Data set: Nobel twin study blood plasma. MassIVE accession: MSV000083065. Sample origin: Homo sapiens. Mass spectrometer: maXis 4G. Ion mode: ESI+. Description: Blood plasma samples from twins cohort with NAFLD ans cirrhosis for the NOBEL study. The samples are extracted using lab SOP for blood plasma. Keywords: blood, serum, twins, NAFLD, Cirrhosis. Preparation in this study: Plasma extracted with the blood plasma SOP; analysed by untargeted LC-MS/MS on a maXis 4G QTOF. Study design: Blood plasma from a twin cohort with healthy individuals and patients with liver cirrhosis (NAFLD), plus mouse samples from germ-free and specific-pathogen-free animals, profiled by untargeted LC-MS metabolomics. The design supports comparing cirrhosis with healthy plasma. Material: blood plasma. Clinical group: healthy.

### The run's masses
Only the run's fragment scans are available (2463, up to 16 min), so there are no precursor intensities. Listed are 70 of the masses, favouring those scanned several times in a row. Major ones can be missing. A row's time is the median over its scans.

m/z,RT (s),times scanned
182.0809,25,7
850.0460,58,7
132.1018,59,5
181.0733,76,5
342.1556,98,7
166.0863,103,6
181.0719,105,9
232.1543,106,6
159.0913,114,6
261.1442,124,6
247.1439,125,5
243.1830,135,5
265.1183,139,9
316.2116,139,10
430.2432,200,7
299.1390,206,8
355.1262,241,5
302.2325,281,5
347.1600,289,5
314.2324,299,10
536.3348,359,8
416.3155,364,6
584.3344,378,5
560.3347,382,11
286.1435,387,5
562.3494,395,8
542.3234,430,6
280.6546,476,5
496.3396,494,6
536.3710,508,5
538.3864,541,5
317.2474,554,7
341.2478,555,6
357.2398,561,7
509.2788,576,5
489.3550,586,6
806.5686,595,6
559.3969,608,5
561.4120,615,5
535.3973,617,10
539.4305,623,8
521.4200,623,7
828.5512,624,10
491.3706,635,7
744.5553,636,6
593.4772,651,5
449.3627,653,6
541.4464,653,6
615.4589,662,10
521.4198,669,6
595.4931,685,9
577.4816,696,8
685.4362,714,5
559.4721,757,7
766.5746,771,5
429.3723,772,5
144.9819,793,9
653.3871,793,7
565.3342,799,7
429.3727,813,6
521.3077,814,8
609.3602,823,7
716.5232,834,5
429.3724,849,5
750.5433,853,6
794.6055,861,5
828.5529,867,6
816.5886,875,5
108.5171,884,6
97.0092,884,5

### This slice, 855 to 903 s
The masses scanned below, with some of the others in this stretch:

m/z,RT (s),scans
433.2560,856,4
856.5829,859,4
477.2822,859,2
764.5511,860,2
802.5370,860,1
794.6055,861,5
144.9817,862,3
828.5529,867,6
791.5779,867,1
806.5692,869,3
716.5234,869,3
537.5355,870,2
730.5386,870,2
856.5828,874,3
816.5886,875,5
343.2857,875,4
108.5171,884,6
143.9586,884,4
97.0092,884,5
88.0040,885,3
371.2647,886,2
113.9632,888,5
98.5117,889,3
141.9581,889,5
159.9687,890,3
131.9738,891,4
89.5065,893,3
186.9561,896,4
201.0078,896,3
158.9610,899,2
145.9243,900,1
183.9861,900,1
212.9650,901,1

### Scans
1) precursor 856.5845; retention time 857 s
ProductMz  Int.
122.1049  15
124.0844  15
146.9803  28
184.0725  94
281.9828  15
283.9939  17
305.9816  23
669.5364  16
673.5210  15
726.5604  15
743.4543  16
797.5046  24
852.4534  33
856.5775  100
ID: Tentatively the lipid PC 42:8;O (C50H84NO9P, [M+H-H2O]+).

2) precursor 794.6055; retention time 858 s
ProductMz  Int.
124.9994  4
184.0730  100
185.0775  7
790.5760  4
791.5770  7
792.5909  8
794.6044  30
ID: Best ion formula, uncertain: C46H85NO7P+.
Assigned peaks:
  m/z 794.6044 precursor
  m/z 184.0730 C5H15NO4P+

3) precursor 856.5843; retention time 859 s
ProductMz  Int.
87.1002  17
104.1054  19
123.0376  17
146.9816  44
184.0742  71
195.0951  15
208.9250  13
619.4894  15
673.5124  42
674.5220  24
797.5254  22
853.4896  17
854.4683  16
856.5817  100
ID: Best ion formula, uncertain: C50H83NO8P+.

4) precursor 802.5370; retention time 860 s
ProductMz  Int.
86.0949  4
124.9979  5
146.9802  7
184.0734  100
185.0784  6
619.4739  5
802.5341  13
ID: Best ion formula, uncertain: C44H78NNaO8P+. Class: Glycerophospholipids.

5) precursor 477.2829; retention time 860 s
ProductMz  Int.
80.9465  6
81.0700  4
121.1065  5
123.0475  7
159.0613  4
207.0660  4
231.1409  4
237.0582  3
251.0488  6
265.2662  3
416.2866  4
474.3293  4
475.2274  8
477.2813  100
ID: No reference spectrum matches. Formula: undetermined. Small ions: 81.0700 C6H9+.

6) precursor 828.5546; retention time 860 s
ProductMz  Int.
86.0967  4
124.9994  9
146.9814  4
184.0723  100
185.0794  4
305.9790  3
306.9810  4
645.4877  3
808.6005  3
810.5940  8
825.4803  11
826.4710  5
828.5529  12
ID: Probably PC 40:9, C48H78NO8P, as [M+H]+.
Assigned peaks:
  m/z 828.5529 precursor
  m/z 185.0794 C9H13O4+
  m/z 184.0723 C5H15NO4P+
  m/z 124.9994 C2H6O4P+

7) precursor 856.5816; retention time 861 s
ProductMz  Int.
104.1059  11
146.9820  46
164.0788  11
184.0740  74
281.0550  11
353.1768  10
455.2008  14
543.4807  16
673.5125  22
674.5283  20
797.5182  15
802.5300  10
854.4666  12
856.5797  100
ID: Best ion formula, uncertain: C50H83NO8P+. This scan alone may not settle the call.

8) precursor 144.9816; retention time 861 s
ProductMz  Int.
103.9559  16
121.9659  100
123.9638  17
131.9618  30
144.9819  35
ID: Likely inorganic or metal-containing ion.

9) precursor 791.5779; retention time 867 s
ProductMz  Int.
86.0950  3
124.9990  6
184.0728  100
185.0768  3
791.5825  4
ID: Probably PC O-38:7, C46H80NO7P, as [M+H]+. What was isolated is the M+1 isotope of that ion.

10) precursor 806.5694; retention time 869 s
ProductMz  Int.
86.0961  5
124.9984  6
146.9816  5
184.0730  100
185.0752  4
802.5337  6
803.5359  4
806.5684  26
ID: [M+H]+ of PC 38:6, C46H80NO8P.
Assigned peaks:
  m/z 806.5684 precursor
  m/z 184.0730 C5H15NO4P+
  m/z 86.0961 C5H12N+

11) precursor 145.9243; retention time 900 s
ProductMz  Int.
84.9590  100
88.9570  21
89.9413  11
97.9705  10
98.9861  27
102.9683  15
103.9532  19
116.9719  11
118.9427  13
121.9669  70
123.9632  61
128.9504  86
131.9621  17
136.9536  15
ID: Likely inorganic or metal-containing ion.

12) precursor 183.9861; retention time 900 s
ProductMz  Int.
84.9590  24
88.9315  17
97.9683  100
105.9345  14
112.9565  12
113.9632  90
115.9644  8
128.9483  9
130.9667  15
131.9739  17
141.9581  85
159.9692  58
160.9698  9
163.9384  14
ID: Likely inorganic or metal-containing ion.

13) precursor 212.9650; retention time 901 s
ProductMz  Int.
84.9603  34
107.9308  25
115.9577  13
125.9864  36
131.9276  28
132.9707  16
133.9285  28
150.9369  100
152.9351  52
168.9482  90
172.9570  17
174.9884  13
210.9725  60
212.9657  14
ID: Likely inorganic or metal-containing ion.

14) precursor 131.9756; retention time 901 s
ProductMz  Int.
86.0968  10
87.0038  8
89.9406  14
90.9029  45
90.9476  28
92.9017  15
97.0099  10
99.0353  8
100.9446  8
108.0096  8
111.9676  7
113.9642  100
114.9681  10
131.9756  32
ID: Likely inorganic or metal-containing ion.

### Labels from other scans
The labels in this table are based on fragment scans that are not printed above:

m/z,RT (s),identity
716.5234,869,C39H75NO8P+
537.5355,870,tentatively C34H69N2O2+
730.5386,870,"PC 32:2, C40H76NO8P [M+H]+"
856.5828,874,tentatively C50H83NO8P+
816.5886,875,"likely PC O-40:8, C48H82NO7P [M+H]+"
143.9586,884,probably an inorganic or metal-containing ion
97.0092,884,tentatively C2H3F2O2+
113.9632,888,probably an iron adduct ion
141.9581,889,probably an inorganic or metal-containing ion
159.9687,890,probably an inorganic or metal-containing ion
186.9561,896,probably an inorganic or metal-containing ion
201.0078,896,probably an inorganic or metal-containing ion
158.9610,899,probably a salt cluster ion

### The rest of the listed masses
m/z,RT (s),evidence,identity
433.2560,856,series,"probably a PEG-type polymer or detergent, in a series 44.026 Da apart in neutral mass"
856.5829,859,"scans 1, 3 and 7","tentatively PC 42:8;O, C50H84NO9P [M+H-H2O]+"
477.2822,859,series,"probably a PEG-type polymer or detergent, in a series 44.026 Da apart in neutral mass"
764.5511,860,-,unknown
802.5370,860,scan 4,tentatively C44H78NNaO8P+
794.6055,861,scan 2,tentatively C46H85NO7P+
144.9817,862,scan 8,probably an inorganic or metal-containing ion
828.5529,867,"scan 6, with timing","likely PC 40:9, C48H78NO8P [M+H]+, though it may just be [M+Na]+ of the molecule that gives 806.5692 (PC 38:6)"
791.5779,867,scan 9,perhaps an isotope peak of C46H81NO7P+
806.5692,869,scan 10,"PC 38:6, C46H80NO8P [M+H]+"
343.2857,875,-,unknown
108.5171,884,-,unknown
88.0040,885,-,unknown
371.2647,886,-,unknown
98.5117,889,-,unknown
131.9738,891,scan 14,probably an inorganic or metal-containing ion
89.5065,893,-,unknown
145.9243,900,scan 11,probably an inorganic or metal-containing ion
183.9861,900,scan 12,probably an inorganic or metal-containing ion
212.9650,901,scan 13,probably an inorganic or metal-containing ion